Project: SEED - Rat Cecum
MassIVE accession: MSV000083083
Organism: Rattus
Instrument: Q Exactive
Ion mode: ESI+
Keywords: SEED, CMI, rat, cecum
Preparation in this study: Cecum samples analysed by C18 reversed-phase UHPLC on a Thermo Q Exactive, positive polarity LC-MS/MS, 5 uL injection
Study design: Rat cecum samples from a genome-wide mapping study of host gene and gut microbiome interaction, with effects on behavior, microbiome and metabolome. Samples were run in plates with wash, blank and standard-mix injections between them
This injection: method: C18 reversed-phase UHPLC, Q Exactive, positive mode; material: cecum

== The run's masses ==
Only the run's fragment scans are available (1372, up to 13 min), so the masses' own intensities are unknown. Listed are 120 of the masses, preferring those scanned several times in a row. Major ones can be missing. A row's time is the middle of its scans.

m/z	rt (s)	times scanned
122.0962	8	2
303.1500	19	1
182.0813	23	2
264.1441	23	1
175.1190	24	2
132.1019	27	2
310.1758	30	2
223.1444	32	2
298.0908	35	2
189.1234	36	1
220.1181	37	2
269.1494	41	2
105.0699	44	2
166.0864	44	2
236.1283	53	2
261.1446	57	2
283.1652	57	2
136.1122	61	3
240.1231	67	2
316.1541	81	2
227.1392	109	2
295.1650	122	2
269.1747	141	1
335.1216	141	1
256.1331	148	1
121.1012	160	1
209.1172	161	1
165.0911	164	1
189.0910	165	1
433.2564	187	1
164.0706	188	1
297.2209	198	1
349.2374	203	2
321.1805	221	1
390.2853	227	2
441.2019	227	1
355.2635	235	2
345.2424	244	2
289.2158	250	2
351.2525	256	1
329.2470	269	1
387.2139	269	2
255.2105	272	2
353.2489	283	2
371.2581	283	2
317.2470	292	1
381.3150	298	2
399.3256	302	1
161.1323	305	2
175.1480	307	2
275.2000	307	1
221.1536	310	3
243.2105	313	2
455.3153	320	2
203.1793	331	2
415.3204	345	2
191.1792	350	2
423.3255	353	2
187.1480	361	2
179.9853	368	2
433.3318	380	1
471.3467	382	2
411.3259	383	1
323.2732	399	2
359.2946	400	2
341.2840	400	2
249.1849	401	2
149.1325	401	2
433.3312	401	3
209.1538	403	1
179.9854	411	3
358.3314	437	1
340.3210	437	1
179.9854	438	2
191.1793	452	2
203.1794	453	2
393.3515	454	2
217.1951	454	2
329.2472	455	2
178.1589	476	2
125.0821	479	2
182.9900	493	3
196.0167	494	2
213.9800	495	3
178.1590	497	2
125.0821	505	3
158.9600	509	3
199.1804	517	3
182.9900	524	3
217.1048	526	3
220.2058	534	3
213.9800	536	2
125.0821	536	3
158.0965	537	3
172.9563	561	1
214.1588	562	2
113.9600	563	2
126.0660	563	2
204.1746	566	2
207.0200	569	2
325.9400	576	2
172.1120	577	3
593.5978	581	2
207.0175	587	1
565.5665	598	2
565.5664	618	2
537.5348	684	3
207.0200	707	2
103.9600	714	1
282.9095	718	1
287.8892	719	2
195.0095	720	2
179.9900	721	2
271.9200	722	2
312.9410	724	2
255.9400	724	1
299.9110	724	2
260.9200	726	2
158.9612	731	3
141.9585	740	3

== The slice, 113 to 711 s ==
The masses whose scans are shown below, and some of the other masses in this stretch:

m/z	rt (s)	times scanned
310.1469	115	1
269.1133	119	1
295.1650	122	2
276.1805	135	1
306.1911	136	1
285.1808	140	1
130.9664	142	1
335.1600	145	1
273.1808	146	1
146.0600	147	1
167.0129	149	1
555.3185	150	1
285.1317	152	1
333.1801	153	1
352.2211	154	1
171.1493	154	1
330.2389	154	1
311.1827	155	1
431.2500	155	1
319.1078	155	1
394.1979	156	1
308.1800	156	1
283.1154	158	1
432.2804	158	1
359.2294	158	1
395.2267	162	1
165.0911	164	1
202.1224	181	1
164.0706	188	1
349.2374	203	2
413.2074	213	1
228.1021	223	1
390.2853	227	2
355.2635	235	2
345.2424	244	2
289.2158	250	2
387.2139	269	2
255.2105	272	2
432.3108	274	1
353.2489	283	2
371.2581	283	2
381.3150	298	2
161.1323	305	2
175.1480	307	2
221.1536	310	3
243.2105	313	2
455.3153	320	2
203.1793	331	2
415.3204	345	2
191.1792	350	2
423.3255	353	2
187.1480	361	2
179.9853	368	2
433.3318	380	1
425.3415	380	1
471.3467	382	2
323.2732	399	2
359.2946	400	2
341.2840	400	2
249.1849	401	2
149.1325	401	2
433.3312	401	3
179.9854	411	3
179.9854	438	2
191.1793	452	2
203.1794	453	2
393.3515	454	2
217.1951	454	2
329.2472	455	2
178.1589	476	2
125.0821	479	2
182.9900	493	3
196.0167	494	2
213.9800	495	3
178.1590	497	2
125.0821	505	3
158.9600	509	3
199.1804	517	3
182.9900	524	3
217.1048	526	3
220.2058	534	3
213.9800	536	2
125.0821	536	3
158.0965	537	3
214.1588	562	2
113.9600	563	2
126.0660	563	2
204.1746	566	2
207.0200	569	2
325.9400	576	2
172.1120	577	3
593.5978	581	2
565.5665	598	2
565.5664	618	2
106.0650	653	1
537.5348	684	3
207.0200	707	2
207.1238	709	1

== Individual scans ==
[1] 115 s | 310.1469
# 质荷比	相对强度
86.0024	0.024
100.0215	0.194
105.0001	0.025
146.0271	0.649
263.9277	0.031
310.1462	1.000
C16H24NO3S+; most likely C16H23NO3S as [M+H]+. No structure assigned.
Candidates for C16H23NO3S [M+H]+, with the chance of each: 0.16 CCC(C)(C)c1ccc(OCC2NC(C(=O)O)CS2)cc1; 0.04 Cc1ccc(C(C)(C)C)c(OCC2NC(C(=O)O)CS2)c1; 0.80 not listed
Peak assignments: 310.1462 C16H24NO3S+ precursor; 146.0271 C5H8NO2S+; 100.0215 C4H6NS+

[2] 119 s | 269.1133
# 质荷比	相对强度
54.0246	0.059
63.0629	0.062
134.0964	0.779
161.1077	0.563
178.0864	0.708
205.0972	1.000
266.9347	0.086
C12H17N2O5+; most likely C12H16N2O5 as [M+H]+. No structure assigned.
Candidates for C12H16N2O5 [M+H]+, with the chance of each: 0.19 NC(CCCCn1c(C=O)ccc1C(=O)O)C(=O)O (in silico); 0.81 not listed
Peak assignments: 205.0972 C11H13N2O2+ loss of CH2O2 + H2O; 178.0864 C10H12NO2+ loss of C2H5NO3; 161.1077 C10H13N2+; 134.0964 C9H12N+

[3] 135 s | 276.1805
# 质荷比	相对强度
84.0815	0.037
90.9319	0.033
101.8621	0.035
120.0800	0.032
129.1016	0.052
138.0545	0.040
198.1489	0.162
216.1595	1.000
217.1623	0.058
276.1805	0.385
C13H26NO5+; most likely C13H25NO5 as [M+H]+. No structure assigned.
Peak assignments: 276.1805 C13H26NO5+ precursor; 216.1595 C11H22NO3+ loss of C2H4O2; 198.1489 C11H20NO2+ loss of C2H6O3; 138.0545 C7H8NO2+

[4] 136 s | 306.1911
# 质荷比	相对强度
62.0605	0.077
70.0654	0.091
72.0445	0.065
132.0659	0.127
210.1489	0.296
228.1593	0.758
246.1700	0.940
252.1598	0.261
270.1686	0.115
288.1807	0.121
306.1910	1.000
C14H28NO6+; most likely C14H27NO6 as [M+H]+. No structure assigned.
Peak assignments: 306.1910 C14H28NO6+ precursor; 288.1807 C14H26NO5+ loss of H2O; 252.1598 C14H22NO3+ loss of 3 H2O; 246.1700 C12H24NO4+ loss of C2H4O2; 228.1593 C12H22NO3+ loss of C2H6O3; 210.1489 C12H20NO2+; 132.0659 C5H10NO3+; 72.0445 C3H6NO+; 70.0654 C4H8N+; 62.0605 C2H8NO+

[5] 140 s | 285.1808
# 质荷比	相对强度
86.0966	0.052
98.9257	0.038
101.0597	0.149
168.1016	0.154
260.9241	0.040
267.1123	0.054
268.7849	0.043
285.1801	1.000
Ion formula probably C14H25N2O4+. This scan alone may not settle the call.
Peak assignments: 285.1801 C14H25N2O4+ precursor; 168.1016 C9H14NO2+; 101.0597 C5H9O2+; 86.0966 C5H12N+

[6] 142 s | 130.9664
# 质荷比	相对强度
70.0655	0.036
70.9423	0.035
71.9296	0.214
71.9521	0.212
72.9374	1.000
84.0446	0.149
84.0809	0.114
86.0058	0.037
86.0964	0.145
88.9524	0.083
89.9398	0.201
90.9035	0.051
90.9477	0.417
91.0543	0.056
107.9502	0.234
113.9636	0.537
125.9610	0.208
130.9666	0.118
Likely inorganic or metal-containing ion.

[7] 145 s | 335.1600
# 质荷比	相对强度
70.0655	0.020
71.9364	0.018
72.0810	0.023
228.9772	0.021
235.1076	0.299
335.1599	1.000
C17H23N2O5+; most likely C17H22N2O5 as [M+H]+. No structure assigned.
Peak assignments: 335.1599 C17H23N2O5+ precursor; 235.1076 C12H15N2O3+; 72.0810 C4H10N+; 70.0655 C4H8N+

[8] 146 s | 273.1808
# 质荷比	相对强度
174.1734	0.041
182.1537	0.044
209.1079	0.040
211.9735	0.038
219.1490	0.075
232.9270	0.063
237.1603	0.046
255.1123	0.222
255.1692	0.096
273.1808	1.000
Ion formula probably C13H25N2O4+. This scan alone may not settle the call.

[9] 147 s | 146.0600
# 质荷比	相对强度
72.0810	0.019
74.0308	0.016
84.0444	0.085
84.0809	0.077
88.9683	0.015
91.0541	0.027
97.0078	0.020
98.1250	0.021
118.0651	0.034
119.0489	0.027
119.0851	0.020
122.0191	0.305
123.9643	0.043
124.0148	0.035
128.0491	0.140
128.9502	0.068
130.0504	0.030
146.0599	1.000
Ion formula C9H8NO+; adduct and structure open.

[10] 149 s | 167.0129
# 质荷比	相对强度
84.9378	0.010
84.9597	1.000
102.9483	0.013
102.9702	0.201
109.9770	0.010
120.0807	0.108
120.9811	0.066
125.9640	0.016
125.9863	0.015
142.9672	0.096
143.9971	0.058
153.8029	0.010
Probably not a sample metabolite as such: calcium adduct ion, CaC5H7N2O2+.

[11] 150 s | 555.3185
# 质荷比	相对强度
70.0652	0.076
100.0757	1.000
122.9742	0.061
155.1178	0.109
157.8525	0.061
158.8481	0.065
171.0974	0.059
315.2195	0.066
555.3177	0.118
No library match. Formula: undetermined. Fragments with one fitting formula: 155.1178 C8H15N2O+, 100.0757 C5H10NO+, 70.0652 C4H8N+.

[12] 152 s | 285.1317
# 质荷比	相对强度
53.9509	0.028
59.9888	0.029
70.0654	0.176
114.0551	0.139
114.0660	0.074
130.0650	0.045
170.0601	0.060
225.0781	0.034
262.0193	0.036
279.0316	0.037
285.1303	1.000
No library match. Formula: undetermined. Fragments with one fitting formula: 130.0650 C9H8N+, 114.0660 C4H8N3O+, 114.0551 C5H8NO2+, 70.0654 C4H8N+. Possible markers: 130.0650 (indole methylene), 70.0654 (proline immonium).

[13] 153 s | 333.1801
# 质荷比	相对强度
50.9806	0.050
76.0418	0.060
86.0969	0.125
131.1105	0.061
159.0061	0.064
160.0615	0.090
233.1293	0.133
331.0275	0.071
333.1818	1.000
Ion formula C18H25N2O4+; adduct and structure open. This scan alone may not settle the call.

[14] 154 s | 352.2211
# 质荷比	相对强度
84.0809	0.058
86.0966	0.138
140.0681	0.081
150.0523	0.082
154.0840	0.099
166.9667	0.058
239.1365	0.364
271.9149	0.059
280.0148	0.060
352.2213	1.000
Ion formula probably C16H31N3NaO4+.
Peak assignments: 352.2213 C16H31N3NaO4+ precursor; 239.1365 C10H20N2NaO3+; 154.0840 C6H13NNaO2+; 150.0523 C6H9NNaO2+; 140.0681 C5H11NNaO2+; 86.0966 C5H12N+; 84.0809 C5H10N+

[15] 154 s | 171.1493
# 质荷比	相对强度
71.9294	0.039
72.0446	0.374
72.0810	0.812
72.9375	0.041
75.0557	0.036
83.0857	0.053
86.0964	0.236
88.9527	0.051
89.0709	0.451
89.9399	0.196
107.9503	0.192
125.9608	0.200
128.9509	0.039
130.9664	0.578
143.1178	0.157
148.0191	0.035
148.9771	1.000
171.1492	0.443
Ion formula probably C9H19N2O+.

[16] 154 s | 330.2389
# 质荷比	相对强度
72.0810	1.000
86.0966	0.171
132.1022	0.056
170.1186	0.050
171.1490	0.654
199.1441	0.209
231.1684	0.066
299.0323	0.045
C16H32N3O4+; most likely C16H31N3O4 as [M+H]+. No structure assigned.
Candidates for C16H31N3O4 [M+H]+, with the chance of each: 0.29 Val-Val-Leu, CC(C)CC(NC(=O)C(NC(=O)C(N)C(C)C)C(C)C)C(=O)O; 0.18 Val-Val-Ile, CCC(C)C(NC(=O)C(NC(=O)C(N)C(C)C)C(C)C)C(=O)O; 0.53 not listed
Peak assignments: 199.1441 C10H19N2O2+; 171.1490 C9H19N2O+; 132.1022 C6H14NO2+; 86.0966 C5H12N+; 72.0810 C4H10N+

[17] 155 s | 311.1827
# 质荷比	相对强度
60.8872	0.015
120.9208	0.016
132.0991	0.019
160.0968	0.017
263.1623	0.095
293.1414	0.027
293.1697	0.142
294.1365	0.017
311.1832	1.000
Ion formula C15H28NaO5+; adduct and structure open. This scan alone may not settle the call.

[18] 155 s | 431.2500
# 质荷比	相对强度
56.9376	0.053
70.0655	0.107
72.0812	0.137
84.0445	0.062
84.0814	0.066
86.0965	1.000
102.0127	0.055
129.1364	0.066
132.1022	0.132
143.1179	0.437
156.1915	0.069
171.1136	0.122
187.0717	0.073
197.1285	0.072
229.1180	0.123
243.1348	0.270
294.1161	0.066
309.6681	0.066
C19H35N4O7+; most likely C19H34N4O7 as [M+H]+. No structure assigned.
Peak assignments: 243.1348 C11H19N2O4+; 229.1180 C10H17N2O4+; 197.1285 C10H17N2O2+; 187.0717 C7H11N2O4+; 171.1136 C8H15N2O2+; 143.1179 C7H15N2O+; 132.1022 C6H14NO2+; 86.0965 C5H12N+; 84.0814 C5H10N+; 84.0445 C4H6NO+; 72.0812 C4H10N+; 70.0655 C4H8N+

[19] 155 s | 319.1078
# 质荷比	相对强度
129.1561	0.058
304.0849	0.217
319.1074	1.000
Ion formula probably C14H20N2NaO3S+. This ion alone may not settle the call.
Peak assignments: 319.1074 C14H20N2NaO3S+ precursor; 304.0849 C13H17N2NaO3S+•

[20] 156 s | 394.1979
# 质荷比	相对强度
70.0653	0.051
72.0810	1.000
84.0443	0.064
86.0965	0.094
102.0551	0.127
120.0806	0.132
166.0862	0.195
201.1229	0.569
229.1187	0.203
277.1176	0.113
[M+H]+ of C19H27N3O6; probably Val-Glu-Phe, CC(C)C(N)C(=O)NC(CCC(=O)O)C(=O)NC(Cc1ccccc1)C(=O)O or a near isomer. Likely class: Carboxylic acids and derivatives.
Peak assignments: 277.1176 C14H17N2O4+; 229.1187 C10H17N2O4+; 201.1229 C9H17N2O3+; 166.0862 C9H12NO2+; 120.0806 C8H10N+; 102.0551 C4H8NO2+; 86.0965 C5H12N+; 84.0443 C4H6NO+; 72.0810 C4H10N+; 70.0653 C4H8N+

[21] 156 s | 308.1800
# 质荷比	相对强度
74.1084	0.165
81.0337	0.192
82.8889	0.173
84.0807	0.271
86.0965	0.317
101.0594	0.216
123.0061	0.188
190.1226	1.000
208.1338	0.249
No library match. Formula: undetermined. Fragments with one fitting formula: 101.0594 C5H9O2+, 86.0965 C5H12N+, 84.0807 C5H10N+, 81.0337 C5H5O+. Possible markers: 86.0965 (leucine or isoleucine immonium), 84.0807 (lysine or pipecolate immonium).

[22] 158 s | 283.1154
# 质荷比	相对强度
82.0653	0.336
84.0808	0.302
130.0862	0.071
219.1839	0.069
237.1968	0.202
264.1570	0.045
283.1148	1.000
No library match. Formula: undetermined. Fragments with one fitting formula: 130.0862 C6H12NO2+, 84.0808 C5H10N+, 82.0653 C5H8N+. Possible markers: 84.0808 (lysine or pipecolate immonium).

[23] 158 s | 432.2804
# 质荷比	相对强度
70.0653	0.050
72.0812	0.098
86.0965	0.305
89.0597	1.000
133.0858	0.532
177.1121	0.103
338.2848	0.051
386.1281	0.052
Ion formula C18H42NO10+; adduct and structure open.
Peak assignments: 177.1121 C8H17O4+; 133.0858 C6H13O3+; 89.0597 C4H9O2+

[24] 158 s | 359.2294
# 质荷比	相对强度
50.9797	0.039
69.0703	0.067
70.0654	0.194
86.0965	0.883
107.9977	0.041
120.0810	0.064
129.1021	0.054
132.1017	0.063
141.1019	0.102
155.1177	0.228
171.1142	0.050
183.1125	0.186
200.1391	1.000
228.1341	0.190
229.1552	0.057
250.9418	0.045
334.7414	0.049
Tentatively Asn-Leu-Ile, CCC(C)C(NC(=O)C(CC(C)C)NC(=O)C(N)CC(N)=O)C(=O)O or a related isomer (C16H30N4O5, [M+H]+). Likely class: Polypeptides.
Peak assignments: 229.1552 C11H21N2O3+; 228.1341 C10H18N3O3+; 200.1391 C9H18N3O2+; 183.1125 C9H15N2O2+; 155.1177 C8H15N2O+; 141.1019 C7H13N2O+; 132.1017 C6H14NO2+; 129.1021 C6H13N2O+; 120.0810 C8H10N+; 86.0965 C5H12N+; 70.0654 C4H8N+; 69.0703 C5H9+

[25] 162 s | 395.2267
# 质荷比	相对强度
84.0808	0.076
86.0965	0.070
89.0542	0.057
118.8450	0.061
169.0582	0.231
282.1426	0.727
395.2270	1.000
C17H32N4NaO5+; most likely C17H32N4O5 as [M+Na]+. No structure assigned.
Peak assignments: 395.2270 C17H32N4NaO5+ precursor; 282.1426 C11H21N3NaO4+; 169.0582 C5H10N2NaO3+; 86.0965 C5H12N+; 84.0808 C5H10N+

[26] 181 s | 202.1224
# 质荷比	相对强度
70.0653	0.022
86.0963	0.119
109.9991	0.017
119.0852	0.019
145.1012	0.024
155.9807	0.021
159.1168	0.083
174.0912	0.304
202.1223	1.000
Ion formula probably C13H16NO+.
Peak assignments: 202.1223 C13H16NO+ precursor; 174.0912 C11H12NO+ loss of C2H4; 159.1168 C12H15+ loss of HNCO; 145.1012 C11H13+ loss of C2H3NO; 119.0852 C9H11+ loss of C4H5NO; 86.0963 C5H12N+; 70.0653 C4H8N+

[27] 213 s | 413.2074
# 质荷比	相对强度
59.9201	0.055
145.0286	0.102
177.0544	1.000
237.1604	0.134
C23H29N2O5+; most likely C23H28N2O5 as [M+H]+. No structure assigned. This scan alone may not settle the call.
Candidates for C23H28N2O5 [M+H]+, with the chance of each: 0.13 COc1cc(C=CC(=O)NCCCCNC(=O)CCc2ccc(O)cc2)ccc1O (in silico); 0.03 COc1cc(C=CC(=O)N(CCCCN)C(=O)CCc2ccc(O)cc2)ccc1O (in silico); 0.84 not listed
Peak assignments: 237.1604 C13H21N2O2+; 177.0544 C10H9O3+; 145.0286 C9H5O2+

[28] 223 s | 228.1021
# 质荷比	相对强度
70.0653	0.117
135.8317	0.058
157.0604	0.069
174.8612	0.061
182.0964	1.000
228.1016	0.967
C14H14NO2+; most likely C14H13NO2 as [M+H]+. No structure assigned.
Peak assignments: 228.1016 C14H14NO2+ precursor; 182.0964 C13H12N+ loss of CH2O2; 70.0653 C4H8N+

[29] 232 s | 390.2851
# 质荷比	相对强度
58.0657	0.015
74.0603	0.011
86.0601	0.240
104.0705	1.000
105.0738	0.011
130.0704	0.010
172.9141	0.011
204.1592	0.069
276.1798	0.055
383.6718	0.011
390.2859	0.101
Level 4: C20H40NO6+.
Peak assignments: 390.2859 C20H40NO6+ precursor; 276.1798 C13H26NO5+; 204.1592 C10H22NO3+; 104.0705 C4H10NO2+; 86.0601 C4H8NO+

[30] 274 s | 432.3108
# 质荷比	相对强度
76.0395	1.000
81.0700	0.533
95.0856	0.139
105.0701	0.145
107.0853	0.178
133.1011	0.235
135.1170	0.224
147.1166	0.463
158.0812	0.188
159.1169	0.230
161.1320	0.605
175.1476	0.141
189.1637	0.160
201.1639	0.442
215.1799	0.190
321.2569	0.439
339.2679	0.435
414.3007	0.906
Ion formula C26H42NO4+; adduct and structure open.
Peak assignments: 414.3007 C26H40NO3+ loss of H2O; 339.2679 C24H35O+ loss of C2H7NO3; 321.2569 C24H33+; 215.1799 C16H23+; 201.1639 C15H21+; 189.1637 C14H21+; 175.1476 C13H19+; 161.1320 C12H17+; 159.1169 C12H15+; 158.0812 C7H12NO3+; 147.1166 C11H15+; 135.1170 C10H15+; 133.1011 C10H13+; 107.0853 C8H11+; 105.0701 C8H9+; 95.0856 C7H11+; 81.0700 C6H9+; 76.0395 C2H6NO2+

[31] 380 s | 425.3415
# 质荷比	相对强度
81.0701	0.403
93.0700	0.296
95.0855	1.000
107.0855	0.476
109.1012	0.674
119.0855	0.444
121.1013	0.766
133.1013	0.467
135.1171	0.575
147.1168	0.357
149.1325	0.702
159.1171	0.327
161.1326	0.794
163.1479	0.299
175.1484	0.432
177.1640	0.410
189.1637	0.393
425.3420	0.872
Level 3: related to the [M+H-H2O]+ ion of Beta-Boswellic acid, CC1CCC2(C)CCC3(C)C(=CCC4C5(C)CCC(O)C(C)(C(=O)O)C5CCC43C)C2C1C, with -CH2 (-14.0157 Da). That gives C29H45O2+. The formula is firmer than the structure.
Peak assignments: 425.3420 C29H45O2+ precursor; 189.1637 C14H21+; 177.1640 C13H21+; 175.1484 C13H19+; 163.1479 C12H19+; 161.1326 C12H17+; 159.1171 C12H15+; 149.1325 C11H17+; 147.1168 C11H15+; 135.1171 C10H15+; 133.1013 C10H13+; 121.1013 C9H13+; 119.0855 C9H11+; 109.1012 C8H13+; 107.0855 C8H11+; 95.0855 C7H11+; 93.0700 C7H9+; 81.0701 C6H9+

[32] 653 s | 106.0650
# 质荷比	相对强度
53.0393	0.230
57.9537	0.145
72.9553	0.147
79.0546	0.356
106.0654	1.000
Ion formula C7H8N+; adduct and structure open.
Peak assignments: 106.0654 C7H8N+ precursor; 79.0546 C6H7+ loss of HCN; 53.0393 C4H5+ loss of C3H3N

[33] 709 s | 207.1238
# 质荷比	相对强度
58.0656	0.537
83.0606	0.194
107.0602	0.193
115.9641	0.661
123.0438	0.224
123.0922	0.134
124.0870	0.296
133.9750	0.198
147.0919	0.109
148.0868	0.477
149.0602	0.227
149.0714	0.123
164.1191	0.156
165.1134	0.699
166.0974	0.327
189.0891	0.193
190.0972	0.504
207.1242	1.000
Ion formula C10H15N4O+; adduct and structure open.
Peak assignments: 207.1242 C10H15N4O+ precursor; 190.0972 C10H12N3O+ loss of NH3; 189.0891 C10H11N3O+•; 166.0974 C8H12N3O+ loss of C2H3N; 165.1134 C8H13N4+ loss of C2H2O; 164.1191 C9H14N3+ loss of HNCO; 149.0714 C8H9N2O+ loss of C2H6N2; 148.0868 C8H10N3+ loss of C2H5NO; 147.0919 C9H11N2+ loss of CH4N2O; 124.0870 C6H10N3+ loss of C4H5NO; 123.0922 C7H11N2+ loss of C3H4N2O; 107.0602 C6H7N2+; 83.0606 C4H7N2+; 58.0656 C3H8N+

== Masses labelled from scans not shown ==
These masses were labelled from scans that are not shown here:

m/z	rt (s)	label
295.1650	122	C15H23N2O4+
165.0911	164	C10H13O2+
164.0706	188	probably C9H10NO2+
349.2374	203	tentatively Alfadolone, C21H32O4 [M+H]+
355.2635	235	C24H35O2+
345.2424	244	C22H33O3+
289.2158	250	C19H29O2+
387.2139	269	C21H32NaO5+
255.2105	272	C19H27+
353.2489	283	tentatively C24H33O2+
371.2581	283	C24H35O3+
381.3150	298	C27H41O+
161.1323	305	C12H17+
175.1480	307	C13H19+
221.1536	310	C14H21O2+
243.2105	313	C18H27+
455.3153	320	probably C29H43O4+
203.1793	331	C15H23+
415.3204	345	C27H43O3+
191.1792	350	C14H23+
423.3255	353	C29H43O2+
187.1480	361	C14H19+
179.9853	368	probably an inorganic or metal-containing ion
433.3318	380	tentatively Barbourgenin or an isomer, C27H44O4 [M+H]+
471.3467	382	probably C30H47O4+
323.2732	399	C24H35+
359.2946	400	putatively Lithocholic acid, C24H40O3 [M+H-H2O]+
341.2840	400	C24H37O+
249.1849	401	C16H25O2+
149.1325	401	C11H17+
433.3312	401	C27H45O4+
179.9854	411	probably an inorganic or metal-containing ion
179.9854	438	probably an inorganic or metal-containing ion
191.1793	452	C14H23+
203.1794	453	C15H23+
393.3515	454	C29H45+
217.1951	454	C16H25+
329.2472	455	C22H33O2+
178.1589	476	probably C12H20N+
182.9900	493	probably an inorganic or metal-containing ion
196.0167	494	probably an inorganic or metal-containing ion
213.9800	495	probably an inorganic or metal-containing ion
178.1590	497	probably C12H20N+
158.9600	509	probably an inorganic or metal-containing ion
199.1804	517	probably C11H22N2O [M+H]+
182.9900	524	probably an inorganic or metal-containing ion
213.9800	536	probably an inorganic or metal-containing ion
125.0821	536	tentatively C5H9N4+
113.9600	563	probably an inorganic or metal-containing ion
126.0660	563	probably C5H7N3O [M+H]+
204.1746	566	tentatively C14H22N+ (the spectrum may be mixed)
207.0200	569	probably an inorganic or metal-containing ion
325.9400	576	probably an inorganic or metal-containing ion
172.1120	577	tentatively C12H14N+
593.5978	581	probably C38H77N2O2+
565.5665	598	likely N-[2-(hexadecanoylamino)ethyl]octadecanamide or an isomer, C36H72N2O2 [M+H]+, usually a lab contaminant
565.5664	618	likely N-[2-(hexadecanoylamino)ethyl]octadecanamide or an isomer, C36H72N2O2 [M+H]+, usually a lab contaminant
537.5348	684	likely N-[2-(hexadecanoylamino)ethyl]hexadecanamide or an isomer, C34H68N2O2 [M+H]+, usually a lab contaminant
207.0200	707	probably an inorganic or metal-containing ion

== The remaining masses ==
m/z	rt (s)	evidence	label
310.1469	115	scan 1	probably C16H23NO3S [M+H]+
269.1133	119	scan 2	probably C12H16N2O5 [M+H]+
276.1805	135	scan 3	probably C13H25NO5 [M+H]+
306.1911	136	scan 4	probably C14H27NO6 [M+H]+
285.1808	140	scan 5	tentatively C14H25N2O4+
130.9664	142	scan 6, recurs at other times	probably an inorganic or metal-containing ion (perhaps background, or a peak's tail)
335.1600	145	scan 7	probably C17H22N2O5 [M+H]+
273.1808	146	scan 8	tentatively C13H25N2O4+
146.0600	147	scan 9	probably C9H8NO+
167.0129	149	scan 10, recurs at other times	probably a calcium adduct ion (perhaps background, or a peak's tail)
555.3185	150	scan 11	unknown
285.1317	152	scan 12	unknown
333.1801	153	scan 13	probably C18H25N2O4+
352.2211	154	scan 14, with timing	probably [M+Na]+ of the molecule that gives 330.2389 (C16H31N3O4)
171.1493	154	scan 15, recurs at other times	tentatively C9H19N2O+ (perhaps background, or a peak's tail)
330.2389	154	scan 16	probably C16H31N3O4 [M+H]+
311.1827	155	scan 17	probably C15H28NaO5+
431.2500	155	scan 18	probably C19H34N4O7 [M+H]+
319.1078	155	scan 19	tentatively C14H20N2NaO3S+
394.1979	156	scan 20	likely Val-Glu-Phe or an isomer, C19H27N3O6 [M+H]+
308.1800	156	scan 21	unknown
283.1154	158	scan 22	unknown
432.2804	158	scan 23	C18H42NO10+
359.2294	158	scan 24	tentatively Asn-Leu-Ile or an isomer, C16H30N4O5 [M+H]+
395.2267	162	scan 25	probably C17H32N4O5 [M+Na]+
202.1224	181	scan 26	tentatively C13H16NO+
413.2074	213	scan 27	probably C23H28N2O5 [M+H]+
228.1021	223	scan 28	probably C14H13NO2 [M+H]+
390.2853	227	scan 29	C20H40NO6+
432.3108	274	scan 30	C26H42NO4+
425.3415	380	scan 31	C29H45O2+
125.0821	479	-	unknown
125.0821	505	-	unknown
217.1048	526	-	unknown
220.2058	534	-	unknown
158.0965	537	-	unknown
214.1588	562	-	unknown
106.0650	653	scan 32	C7H8N+
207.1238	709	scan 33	C10H15N4O+

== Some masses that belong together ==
- At 154 s, 2 masses probably come from one molecule, C16H31N3O4: 330.2389 [M+H]+ and 352.2211 [M+Na]+.